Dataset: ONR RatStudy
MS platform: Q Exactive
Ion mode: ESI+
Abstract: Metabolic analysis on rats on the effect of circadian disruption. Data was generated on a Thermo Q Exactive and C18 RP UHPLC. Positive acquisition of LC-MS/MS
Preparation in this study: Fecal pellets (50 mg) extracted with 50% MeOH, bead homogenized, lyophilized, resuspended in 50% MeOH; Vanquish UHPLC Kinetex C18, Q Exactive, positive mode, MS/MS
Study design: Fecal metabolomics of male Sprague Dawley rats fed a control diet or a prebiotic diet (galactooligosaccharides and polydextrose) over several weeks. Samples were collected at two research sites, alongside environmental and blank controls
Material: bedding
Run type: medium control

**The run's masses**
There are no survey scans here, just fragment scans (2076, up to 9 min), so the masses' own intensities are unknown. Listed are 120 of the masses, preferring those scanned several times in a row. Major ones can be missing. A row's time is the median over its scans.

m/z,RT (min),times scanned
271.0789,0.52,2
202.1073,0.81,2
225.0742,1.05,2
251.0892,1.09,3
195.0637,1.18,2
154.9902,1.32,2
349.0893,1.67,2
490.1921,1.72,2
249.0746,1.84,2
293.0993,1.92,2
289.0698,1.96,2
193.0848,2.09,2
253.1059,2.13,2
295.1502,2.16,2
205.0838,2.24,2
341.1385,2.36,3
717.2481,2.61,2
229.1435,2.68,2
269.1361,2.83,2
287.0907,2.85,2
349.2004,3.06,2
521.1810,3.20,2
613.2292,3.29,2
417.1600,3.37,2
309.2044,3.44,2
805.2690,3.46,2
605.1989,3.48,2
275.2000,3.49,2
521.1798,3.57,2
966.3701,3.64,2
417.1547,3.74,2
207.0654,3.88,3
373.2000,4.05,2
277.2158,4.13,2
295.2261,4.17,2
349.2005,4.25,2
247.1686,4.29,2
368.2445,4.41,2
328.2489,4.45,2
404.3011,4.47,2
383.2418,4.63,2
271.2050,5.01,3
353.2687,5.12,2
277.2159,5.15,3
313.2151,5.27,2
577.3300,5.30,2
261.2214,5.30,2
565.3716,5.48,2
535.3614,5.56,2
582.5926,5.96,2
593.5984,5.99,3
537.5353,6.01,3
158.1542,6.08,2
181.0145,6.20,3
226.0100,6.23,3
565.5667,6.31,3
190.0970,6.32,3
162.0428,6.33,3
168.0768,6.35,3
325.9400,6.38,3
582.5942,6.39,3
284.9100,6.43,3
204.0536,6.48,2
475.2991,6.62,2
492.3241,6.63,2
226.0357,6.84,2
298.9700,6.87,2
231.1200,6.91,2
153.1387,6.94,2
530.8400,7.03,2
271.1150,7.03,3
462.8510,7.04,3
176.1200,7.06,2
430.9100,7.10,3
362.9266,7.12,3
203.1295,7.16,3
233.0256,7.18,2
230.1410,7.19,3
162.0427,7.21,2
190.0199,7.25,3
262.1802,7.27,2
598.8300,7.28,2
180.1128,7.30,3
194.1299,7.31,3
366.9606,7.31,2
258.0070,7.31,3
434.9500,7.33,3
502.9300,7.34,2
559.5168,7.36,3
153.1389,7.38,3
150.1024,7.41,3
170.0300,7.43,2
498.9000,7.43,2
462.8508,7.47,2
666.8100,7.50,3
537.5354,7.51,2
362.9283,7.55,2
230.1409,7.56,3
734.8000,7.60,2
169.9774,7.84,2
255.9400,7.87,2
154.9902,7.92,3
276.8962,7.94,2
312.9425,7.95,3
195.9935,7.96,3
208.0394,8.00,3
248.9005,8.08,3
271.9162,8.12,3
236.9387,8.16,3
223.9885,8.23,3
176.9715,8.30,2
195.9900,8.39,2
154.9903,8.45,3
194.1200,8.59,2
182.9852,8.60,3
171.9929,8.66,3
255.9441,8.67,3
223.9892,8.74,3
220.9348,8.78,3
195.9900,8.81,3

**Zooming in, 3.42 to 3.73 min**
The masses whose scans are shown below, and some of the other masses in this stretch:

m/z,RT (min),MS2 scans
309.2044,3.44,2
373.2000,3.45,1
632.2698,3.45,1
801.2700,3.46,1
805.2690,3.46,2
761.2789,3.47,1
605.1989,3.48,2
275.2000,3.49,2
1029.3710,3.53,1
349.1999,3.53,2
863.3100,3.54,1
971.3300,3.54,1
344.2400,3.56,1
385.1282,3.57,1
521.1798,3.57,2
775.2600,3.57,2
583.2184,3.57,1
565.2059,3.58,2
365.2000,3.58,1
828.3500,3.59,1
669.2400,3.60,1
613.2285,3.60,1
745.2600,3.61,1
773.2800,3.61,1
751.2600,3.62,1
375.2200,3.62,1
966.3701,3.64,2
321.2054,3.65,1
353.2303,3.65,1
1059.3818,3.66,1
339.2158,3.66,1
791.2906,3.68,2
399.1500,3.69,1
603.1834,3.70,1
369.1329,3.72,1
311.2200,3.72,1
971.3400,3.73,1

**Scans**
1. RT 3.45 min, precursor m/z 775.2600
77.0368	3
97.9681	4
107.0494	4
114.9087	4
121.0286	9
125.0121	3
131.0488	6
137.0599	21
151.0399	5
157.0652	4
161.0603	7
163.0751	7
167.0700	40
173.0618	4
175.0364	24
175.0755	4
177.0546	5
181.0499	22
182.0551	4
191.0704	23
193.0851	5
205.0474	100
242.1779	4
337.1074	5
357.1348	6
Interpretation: [M+Na]+ of C39H44O15, probably COc1cc(C(O)C(CO)Oc2c(OC)cc(C3OCC(C(O)c4cc(OC)c(O)c(OC)c4)C3COC(=O)c3ccc(O)cc3)cc2OC)ccc1O.
Chance of each structure for C39H44O15 [M+Na]+:
- COc1cc(C(O)C(CO)Oc2c(OC)cc(C3OCC(C(O)c4cc(OC)c(O)c(OC)c4)C3COC(=O)c3ccc(O)cc3)cc2OC)ccc1O 0.73
- none of these 0.27
Fragment ions:
- 357.1348 C20H21O6+
- 337.1074 C20H17O5+
- 205.0474 C9H10NaO4+
- 193.0851 C11H13O3+
- 191.0704 C11H11O3+
- 181.0499 C9H9O4+
- 177.0546 C10H9O3+
- 175.0755 C11H11O2+
- 175.0364 C8H8NaO3+
- 167.0700 C9H11O3+
- 163.0751 C10H11O2+
- 161.0603 C10H9O2+
- 157.0652 C11H9O+
- 151.0399 C8H7O3+
- 137.0599 C8H9O2+
- 131.0488 C9H7O+
- 121.0286 C7H5O2+
- 107.0494 C7H7O+

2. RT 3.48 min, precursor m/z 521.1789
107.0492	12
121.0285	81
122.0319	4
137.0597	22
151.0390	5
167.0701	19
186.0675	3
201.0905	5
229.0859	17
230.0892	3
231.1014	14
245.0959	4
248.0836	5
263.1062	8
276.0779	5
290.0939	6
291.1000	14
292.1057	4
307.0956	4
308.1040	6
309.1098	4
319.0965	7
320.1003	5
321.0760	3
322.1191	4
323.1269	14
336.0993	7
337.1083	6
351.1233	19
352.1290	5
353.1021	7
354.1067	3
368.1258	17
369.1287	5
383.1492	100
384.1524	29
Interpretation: Likely formula C29H28O9 ([M+H]+, ion C29H29O9+).
Fragment ions:
- 383.1492 C22H23O6+
- 368.1258 C21H20O6+•
- 353.1021 C20H17O6+
- 351.1233 C21H19O5+
- 337.1083 C20H17O5+
- 323.1269 C20H19O4+
- 319.0965 C20H15O4+
- 291.1000 C19H15O3+
- 263.1062 C18H15O2+
- 245.0959 C18H13O+
- 231.1014 C14H15O3+
- 229.0859 C14H13O3+
- 201.0905 C13H13O2+
- 167.0701 C9H11O3+
- 151.0390 C8H7O3+
- 137.0597 C8H9O2+
- 121.0285 C7H5O2+
- 107.0492 C7H7O+

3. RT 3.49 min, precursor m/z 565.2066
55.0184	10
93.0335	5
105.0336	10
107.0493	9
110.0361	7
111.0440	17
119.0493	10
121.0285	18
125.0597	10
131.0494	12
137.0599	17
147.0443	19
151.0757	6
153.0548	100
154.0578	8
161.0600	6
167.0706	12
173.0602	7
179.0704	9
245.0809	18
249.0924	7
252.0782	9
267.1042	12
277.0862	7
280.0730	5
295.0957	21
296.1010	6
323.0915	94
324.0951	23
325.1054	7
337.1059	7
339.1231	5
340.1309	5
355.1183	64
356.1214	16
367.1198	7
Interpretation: Likely formula C31H32O10 ([M+H]+, ion C31H33O10+).
Fragment ions:
- 367.1198 C21H19O6+
- 355.1183 C20H19O6+
- 339.1231 C20H19O5+
- 337.1059 C20H17O5+
- 325.1054 C19H17O5+
- 323.0915 C19H15O5+
- 295.0957 C18H15O4+
- 277.0862 C18H13O3+
- 249.0924 C17H13O2+
- 245.0809 C14H13O4+
- 179.0704 C10H11O3+
- 173.0602 C11H9O2+
- 167.0706 C9H11O3+
- 161.0600 C10H9O2+
- 153.0548 C8H9O3+
- 151.0757 C9H11O2+
- 147.0443 C9H7O2+
- 137.0599 C8H9O2+
- 131.0494 C9H7O+
- 125.0597 C7H9O2+
- 121.0285 C7H5O2+
- 119.0493 C8H7O+
- 111.0440 C6H7O2+
- 107.0493 C7H7O+
- 105.0336 C7H5O+
- 93.0335 C6H5O+
- 55.0184 C3H3O+

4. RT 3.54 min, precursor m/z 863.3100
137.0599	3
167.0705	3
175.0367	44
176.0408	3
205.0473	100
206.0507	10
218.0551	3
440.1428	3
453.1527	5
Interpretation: Ion formula probably C43H52NaO17+.
Fragment ions:
- 205.0473 C9H10NaO4+
- 175.0367 C8H8NaO3+

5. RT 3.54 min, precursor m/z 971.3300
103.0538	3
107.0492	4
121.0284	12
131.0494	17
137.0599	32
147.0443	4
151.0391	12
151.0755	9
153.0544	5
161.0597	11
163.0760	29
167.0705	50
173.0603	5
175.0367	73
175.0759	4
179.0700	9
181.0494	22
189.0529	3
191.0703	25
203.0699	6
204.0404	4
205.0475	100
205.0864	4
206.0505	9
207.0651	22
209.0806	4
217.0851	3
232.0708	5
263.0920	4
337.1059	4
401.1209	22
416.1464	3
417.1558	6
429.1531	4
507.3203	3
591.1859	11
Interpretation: Ion formula probably C49H56NaO19+. Another ion of the same compound would help confirm this.
Fragment ions:
- 417.1558 C22H25O8+
- 207.0651 C11H11O4+
- 205.0864 C12H13O3+
- 205.0475 C9H10NaO4+
- 203.0699 C12H11O3+
- 191.0703 C11H11O3+
- 181.0494 C9H9O4+
- 179.0700 C10H11O3+
- 175.0759 C11H11O2+
- 175.0367 C8H8NaO3+
- 173.0603 C11H9O2+
- 167.0705 C9H11O3+
- 163.0760 C10H11O2+
- 161.0597 C10H9O2+
- 153.0544 C8H9O3+
- 151.0755 C9H11O2+
- 151.0391 C8H7O3+
- 137.0599 C8H9O2+
- 131.0494 C9H7O+
- 121.0284 C7H5O2+

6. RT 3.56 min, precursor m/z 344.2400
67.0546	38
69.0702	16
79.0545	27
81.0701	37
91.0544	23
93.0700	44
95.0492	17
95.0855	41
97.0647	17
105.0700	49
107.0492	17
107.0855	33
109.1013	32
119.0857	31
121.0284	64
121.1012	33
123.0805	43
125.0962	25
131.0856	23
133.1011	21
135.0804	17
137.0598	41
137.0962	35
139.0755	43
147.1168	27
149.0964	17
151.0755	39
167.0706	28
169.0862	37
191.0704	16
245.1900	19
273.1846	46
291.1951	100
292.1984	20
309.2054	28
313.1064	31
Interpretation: Small ions: 147.1168 C11H15+, 133.1011 C10H13+, 131.0856 C10H11+, 121.1012 C9H13+, 119.0857 C9H11+, 109.1013 C8H13+, 107.0855 C8H11+, 105.0700 C8H9+, 95.0855 C7H11+, 93.0700 C7H9+, 91.0544 C7H7+, 81.0701 C6H9+, 79.0545 C6H7+, 69.0702 C5H9+, 67.0546 C5H7+. Possible markers: 91.0544 (benzyl or tropylium).

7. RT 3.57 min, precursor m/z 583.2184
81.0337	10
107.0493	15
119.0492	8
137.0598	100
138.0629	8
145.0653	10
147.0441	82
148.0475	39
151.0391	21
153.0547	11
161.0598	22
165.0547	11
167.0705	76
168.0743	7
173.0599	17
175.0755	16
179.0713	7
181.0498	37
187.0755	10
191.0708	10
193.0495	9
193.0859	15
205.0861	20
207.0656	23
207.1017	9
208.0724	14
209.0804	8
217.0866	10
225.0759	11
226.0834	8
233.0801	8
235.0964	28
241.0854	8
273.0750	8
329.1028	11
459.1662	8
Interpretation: Likely formula C31H34O11 ([M+H]+, ion C31H35O11+).
Fragment ions:
- 459.1662 C24H27O9+
- 329.1028 C18H17O6+
- 273.0750 C15H13O5+
- 241.0854 C15H13O3+
- 235.0964 C13H15O4+
- 233.0801 C13H13O4+
- 225.0759 C11H13O5+
- 217.0866 C13H13O3+
- 209.0804 C11H13O4+
- 208.0724 C11H12O4+•
- 207.1017 C12H15O3+
- 207.0656 C11H11O4+
- 205.0861 C12H13O3+
- 193.0859 C11H13O3+
- 193.0495 C10H9O4+
- 191.0708 C11H11O3+
- 187.0755 C12H11O2+
- 181.0498 C9H9O4+
- 179.0713 C10H11O3+
- 175.0755 C11H11O2+
- 173.0599 C11H9O2+
- 167.0705 C9H11O3+
- 165.0547 C9H9O3+
- 161.0598 C10H9O2+
- 153.0547 C8H9O3+
- 151.0391 C8H7O3+
- 147.0441 C9H7O2+
- 145.0653 C10H9O+
- 137.0598 C8H9O2+
- 119.0492 C8H7O+
- 107.0493 C7H7O+
- 81.0337 C5H5O+

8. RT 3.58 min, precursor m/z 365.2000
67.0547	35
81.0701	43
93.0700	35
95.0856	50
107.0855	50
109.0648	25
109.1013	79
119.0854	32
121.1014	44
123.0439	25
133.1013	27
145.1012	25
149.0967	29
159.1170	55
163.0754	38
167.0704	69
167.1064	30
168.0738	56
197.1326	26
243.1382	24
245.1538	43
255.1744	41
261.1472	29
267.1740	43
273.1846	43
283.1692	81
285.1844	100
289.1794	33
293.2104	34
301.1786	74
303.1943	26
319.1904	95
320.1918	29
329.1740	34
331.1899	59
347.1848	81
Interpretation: Small ions: 159.1170 C12H15+, 149.0967 C10H13O+, 145.1012 C11H13+, 133.1013 C10H13+, 121.1014 C9H13+, 119.0854 C9H11+, 109.1013 C8H13+, 107.0855 C8H11+, 95.0856 C7H11+, 93.0700 C7H9+, 81.0701 C6H9+, 67.0547 C5H7+.

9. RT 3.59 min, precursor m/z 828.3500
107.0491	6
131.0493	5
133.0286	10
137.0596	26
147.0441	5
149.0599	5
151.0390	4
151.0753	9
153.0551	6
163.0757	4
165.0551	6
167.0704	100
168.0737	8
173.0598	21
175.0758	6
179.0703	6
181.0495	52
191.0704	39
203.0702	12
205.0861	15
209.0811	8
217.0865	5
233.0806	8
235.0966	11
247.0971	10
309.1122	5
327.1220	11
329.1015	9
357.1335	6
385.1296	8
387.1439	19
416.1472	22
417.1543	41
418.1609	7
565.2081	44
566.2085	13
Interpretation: Likely formula C42H50O16 ([M+NH4]+, ion C42H54NO16+).
Chance of each structure for C42H50O16 [M+NH4]+:
- COc1cc(C(O)C(CO)Oc2ccc(C(O)C(CO)Oc3c(OC)cc(C4OCC5C(c6cc(OC)c(O)c(OC)c6)OCC45)cc3OC)cc2OC)ccc1O 0.20
- COc1cc(C(O)C(CO)Oc2c(OC)cc(C3OCC4C(c5cc(OC)c(OC(CO)C(O)c6ccc(O)c(OC)c6)c(OC)c5)OCC34)cc2OC)ccc1O 0.07
- Phyllostadimer A, COc1cc(C(O)C2COC(c3cc(OC)c(O)c(OC)c3)C(C3COC(C(O)c4ccc(O)c(OC)c4)COC3c3cc(OC)c(O)c(OC)c3)CO2)ccc1O 0.03
- none of these 0.70
Fragment ions:
- 565.2081 C31H33O10+
- 418.1609 C32H20N+
- 417.1543 C22H25O8+
- 387.1439 C21H23O7+
- 385.1296 C21H21O7+
- 357.1335 C20H21O6+
- 329.1015 C18H17O6+
- 327.1220 C19H19O5+
- 309.1122 C19H17O4+
- 247.0971 C14H15O4+
- 235.0966 C13H15O4+
- 233.0806 C13H13O4+
- 217.0865 C13H13O3+
- 209.0811 C11H13O4+
- 205.0861 C12H13O3+
- 203.0702 C12H11O3+
- 191.0704 C11H11O3+
- 181.0495 C9H9O4+
- 179.0703 C10H11O3+
- 175.0758 C11H11O2+
- 173.0598 C11H9O2+
- 167.0704 C9H11O3+
- 165.0551 C9H9O3+
- 163.0757 C10H11O2+
- 153.0551 C8H9O3+
- 151.0753 C9H11O2+
- 151.0390 C8H7O3+
- 149.0599 C9H9O2+
- 147.0441 C9H7O2+
- 137.0596 C8H9O2+
- 133.0286 C8H5O2+
- 131.0493 C9H7O+
- 107.0491 C7H7O+

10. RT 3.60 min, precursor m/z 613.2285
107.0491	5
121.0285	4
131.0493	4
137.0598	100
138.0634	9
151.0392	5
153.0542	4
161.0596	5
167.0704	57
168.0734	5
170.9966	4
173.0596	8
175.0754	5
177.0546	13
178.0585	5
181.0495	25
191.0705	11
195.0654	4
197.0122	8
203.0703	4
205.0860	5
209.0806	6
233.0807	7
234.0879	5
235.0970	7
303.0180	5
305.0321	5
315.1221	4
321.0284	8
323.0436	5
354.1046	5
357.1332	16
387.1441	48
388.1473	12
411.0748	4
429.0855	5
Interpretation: Likely formula C32H36O12 ([M+H]+, ion C32H37O12+).
Fragment ions:
- 387.1441 C21H23O7+
- 357.1332 C20H21O6+
- 315.1221 C18H19O5+
- 235.0970 C13H15O4+
- 233.0807 C13H13O4+
- 209.0806 C11H13O4+
- 205.0860 C12H13O3+
- 203.0703 C12H11O3+
- 195.0654 C10H11O4+
- 191.0705 C11H11O3+
- 181.0495 C9H9O4+
- 177.0546 C10H9O3+
- 175.0754 C11H11O2+
- 173.0596 C11H9O2+
- 167.0704 C9H11O3+
- 161.0596 C10H9O2+
- 151.0392 C8H7O3+
- 137.0598 C8H9O2+
- 131.0493 C9H7O+
- 121.0285 C7H5O2+
- 107.0491 C7H7O+

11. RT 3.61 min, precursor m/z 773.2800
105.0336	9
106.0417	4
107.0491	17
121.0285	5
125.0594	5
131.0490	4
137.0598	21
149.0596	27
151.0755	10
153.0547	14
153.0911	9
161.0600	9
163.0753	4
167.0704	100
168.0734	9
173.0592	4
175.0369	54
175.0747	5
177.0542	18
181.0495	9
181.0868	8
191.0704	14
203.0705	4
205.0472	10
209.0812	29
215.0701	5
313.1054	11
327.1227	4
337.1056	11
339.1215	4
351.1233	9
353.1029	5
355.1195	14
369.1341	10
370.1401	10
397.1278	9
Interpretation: Ion formula probably C42H45O14+.
Fragment ions:
- 397.1278 C22H21O7+
- 369.1341 C21H21O6+
- 355.1195 C20H19O6+
- 353.1029 C20H17O6+
- 351.1233 C21H19O5+
- 337.1056 C20H17O5+
- 327.1227 C19H19O5+
- 313.1054 C18H17O5+
- 215.0701 C13H11O3+
- 209.0812 C11H13O4+
- 191.0704 C11H11O3+
- 181.0868 C10H13O3+
- 181.0495 C9H9O4+
- 177.0542 C10H9O3+
- 175.0747 C11H11O2+
- 167.0704 C9H11O3+
- 163.0753 C10H11O2+
- 161.0600 C10H9O2+
- 153.0911 C9H13O2+
- 153.0547 C8H9O3+
- 151.0755 C9H11O2+
- 149.0596 C9H9O2+
- 137.0598 C8H9O2+
- 131.0490 C9H7O+
- 125.0594 C7H9O2+
- 121.0285 C7H5O2+
- 107.0491 C7H7O+
- 105.0336 C7H5O+

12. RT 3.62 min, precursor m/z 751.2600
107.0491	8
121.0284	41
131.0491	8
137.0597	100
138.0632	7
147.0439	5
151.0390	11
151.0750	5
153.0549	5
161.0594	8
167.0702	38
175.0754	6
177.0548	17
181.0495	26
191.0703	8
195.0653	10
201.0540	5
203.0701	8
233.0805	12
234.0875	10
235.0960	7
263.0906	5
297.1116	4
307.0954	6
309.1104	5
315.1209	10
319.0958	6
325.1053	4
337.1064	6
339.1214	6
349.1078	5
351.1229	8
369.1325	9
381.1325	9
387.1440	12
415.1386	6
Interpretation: Candidate ion formulas, none certain: C39H43O15+ 0.16; C32H47O20+ 0.10.

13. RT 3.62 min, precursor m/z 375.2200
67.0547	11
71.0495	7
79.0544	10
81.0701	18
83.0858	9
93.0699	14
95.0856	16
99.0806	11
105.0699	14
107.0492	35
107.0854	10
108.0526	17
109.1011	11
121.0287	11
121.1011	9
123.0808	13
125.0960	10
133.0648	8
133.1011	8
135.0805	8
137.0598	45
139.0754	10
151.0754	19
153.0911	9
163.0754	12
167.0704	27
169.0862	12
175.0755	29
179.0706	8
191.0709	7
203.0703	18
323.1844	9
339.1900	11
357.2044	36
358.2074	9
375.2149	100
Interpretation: Small ions: 133.1011 C10H13+, 121.1011 C9H13+, 109.1011 C8H13+, 107.0854 C8H11+, 105.0699 C8H9+, 95.0856 C7H11+, 93.0699 C7H9+, 83.0858 C6H11+, 81.0701 C6H9+, 79.0544 C6H7+, 67.0547 C5H7+.

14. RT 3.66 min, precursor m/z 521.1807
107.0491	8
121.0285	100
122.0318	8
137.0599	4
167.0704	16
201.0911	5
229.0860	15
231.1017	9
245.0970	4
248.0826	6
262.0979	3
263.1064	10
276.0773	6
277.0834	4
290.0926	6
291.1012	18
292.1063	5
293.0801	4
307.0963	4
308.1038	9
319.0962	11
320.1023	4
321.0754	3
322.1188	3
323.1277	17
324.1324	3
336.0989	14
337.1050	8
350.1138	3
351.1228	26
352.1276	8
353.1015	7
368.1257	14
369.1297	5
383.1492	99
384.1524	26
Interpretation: Likely formula C29H28O9 ([M+H]+, ion C29H29O9+).
Fragment ions:
- 383.1492 C22H23O6+
- 368.1257 C21H20O6+•
- 353.1015 C20H17O6+
- 351.1228 C21H19O5+
- 337.1050 C20H17O5+
- 336.0989 C20H16O5+•
- 323.1277 C20H19O4+
- 319.0962 C20H15O4+
- 307.0963 C19H15O4+
- 291.1012 C19H15O3+
- 263.1064 C18H15O2+
- 231.1017 C14H15O3+
- 229.0860 C14H13O3+
- 201.0911 C13H13O2+
- 167.0704 C9H11O3+
- 121.0285 C7H5O2+
- 107.0491 C7H7O+

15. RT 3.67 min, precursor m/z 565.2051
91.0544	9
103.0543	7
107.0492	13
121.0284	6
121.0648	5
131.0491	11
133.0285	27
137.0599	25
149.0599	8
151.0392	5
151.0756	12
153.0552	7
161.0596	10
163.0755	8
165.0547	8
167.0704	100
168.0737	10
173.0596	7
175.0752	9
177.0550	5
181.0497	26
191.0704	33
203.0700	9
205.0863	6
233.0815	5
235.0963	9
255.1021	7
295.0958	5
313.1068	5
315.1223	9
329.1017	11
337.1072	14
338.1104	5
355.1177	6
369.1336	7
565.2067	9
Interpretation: Comes out with scan 7, and together they fit one molecule, C31H34O11, as [M+H]+ there and [M+H-H2O]+ here. That would make the ion C31H33O10+.
Fragment ions:
- 565.2067 C31H33O10+ precursor
- 369.1336 C21H21O6+
- 355.1177 C20H19O6+
- 337.1072 C20H17O5+
- 329.1017 C18H17O6+
- 315.1223 C18H19O5+
- 313.1068 C18H17O5+
- 295.0958 C18H15O4+
- 255.1021 C16H15O3+
- 235.0963 C13H15O4+
- 233.0815 C13H13O4+
- 205.0863 C12H13O3+
- 203.0700 C12H11O3+
- 191.0704 C11H11O3+
- 181.0497 C9H9O4+
- 177.0550 C10H9O3+
- 175.0752 C11H11O2+
- 173.0596 C11H9O2+
- 167.0704 C9H11O3+
- 165.0547 C9H9O3+
- 163.0755 C10H11O2+
- 161.0596 C10H9O2+
- 153.0552 C8H9O3+
- 151.0756 C9H11O2+
- 151.0392 C8H7O3+
- 149.0599 C9H9O2+
- 137.0599 C8H9O2+
- 133.0285 C8H5O2+
- 131.0491 C9H7O+
- 121.0648 C8H9O+
- 121.0284 C7H5O2+
- 107.0492 C7H7O+
- 103.0543 C8H7+
- 91.0544 C7H7+

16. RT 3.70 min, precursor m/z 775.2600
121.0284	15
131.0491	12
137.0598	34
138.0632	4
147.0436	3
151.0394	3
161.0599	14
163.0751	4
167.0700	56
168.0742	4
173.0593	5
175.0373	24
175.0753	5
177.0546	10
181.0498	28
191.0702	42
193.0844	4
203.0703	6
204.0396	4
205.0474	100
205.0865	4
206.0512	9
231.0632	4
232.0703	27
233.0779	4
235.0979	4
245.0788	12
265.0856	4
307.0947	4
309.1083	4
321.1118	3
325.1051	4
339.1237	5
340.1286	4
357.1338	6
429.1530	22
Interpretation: [M+Na]+ of C39H44O15, probably COc1cc(C(O)C(CO)Oc2c(OC)cc(C3OCC(C(O)c4cc(OC)c(O)c(OC)c4)C3COC(=O)c3ccc(O)cc3)cc2OC)ccc1O.
Chance of each structure for C39H44O15 [M+Na]+:
- COc1cc(C(O)C(CO)Oc2c(OC)cc(C3OCC(C(O)c4cc(OC)c(O)c(OC)c4)C3COC(=O)c3ccc(O)cc3)cc2OC)ccc1O 0.71
- none of these 0.29
Fragment ions:
- 357.1338 C20H21O6+
- 339.1237 C20H19O5+
- 245.0788 C12H14NaO4+
- 232.0703 C11H13NaO4+•
- 205.0474 C9H10NaO4+
- 203.0703 C12H11O3+
- 191.0702 C11H11O3+
- 181.0498 C9H9O4+
- 177.0546 C10H9O3+
- 175.0753 C11H11O2+
- 175.0373 C8H8NaO3+
- 173.0593 C11H9O2+
- 167.0700 C9H11O3+
- 163.0751 C10H11O2+
- 161.0599 C10H9O2+
- 137.0598 C8H9O2+
- 131.0491 C9H7O+
- 121.0284 C7H5O2+

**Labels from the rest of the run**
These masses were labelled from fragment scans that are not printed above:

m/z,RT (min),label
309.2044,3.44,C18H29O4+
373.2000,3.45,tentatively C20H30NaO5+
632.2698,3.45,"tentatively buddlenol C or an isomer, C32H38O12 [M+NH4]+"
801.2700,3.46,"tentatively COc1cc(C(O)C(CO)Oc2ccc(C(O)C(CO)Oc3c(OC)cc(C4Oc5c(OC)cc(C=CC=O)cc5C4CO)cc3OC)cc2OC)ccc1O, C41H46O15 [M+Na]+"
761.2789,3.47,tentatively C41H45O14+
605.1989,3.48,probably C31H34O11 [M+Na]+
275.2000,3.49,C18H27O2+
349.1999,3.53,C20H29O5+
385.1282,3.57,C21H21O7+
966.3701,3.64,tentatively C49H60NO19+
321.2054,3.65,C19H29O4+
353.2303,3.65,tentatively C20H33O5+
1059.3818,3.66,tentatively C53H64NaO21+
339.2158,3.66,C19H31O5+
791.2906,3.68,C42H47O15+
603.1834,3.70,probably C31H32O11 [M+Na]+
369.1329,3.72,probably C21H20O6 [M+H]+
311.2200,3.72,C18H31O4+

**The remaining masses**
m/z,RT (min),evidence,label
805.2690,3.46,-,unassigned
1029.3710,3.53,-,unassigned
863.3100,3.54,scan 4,tentatively C43H52NaO17+
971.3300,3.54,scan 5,tentatively C49H56NaO19+
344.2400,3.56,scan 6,unassigned
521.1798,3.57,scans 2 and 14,probably C29H28O9 [M+H]+
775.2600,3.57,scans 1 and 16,"likely COc1cc(C(O)C(CO)Oc2c(OC)cc(C3OCC(C(O)c4cc(OC)c(O)c(OC)c4)C3COC(=O)c3ccc(O)cc3)cc2OC)ccc1O, C39H44O15 [M+Na]+"
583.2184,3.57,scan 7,probably C31H34O11 [M+H]+
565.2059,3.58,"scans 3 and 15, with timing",probably [M+H-H2O]+ of the molecule that gives 583.2184 (C31H34O11)
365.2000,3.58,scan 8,unassigned
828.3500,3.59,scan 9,probably C42H50O16 [M+NH4]+
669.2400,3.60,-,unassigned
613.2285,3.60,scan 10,probably C32H36O12 [M+H]+
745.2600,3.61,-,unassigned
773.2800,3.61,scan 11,tentatively C42H45O14+
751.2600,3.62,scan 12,unassigned
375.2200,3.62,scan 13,unassigned
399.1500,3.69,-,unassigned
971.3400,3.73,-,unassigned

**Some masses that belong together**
- At 3.57 min, 2 masses probably come from one molecule, C31H34O11: 583.2184 [M+H]+ and 565.2059 [M+H-H2O]+.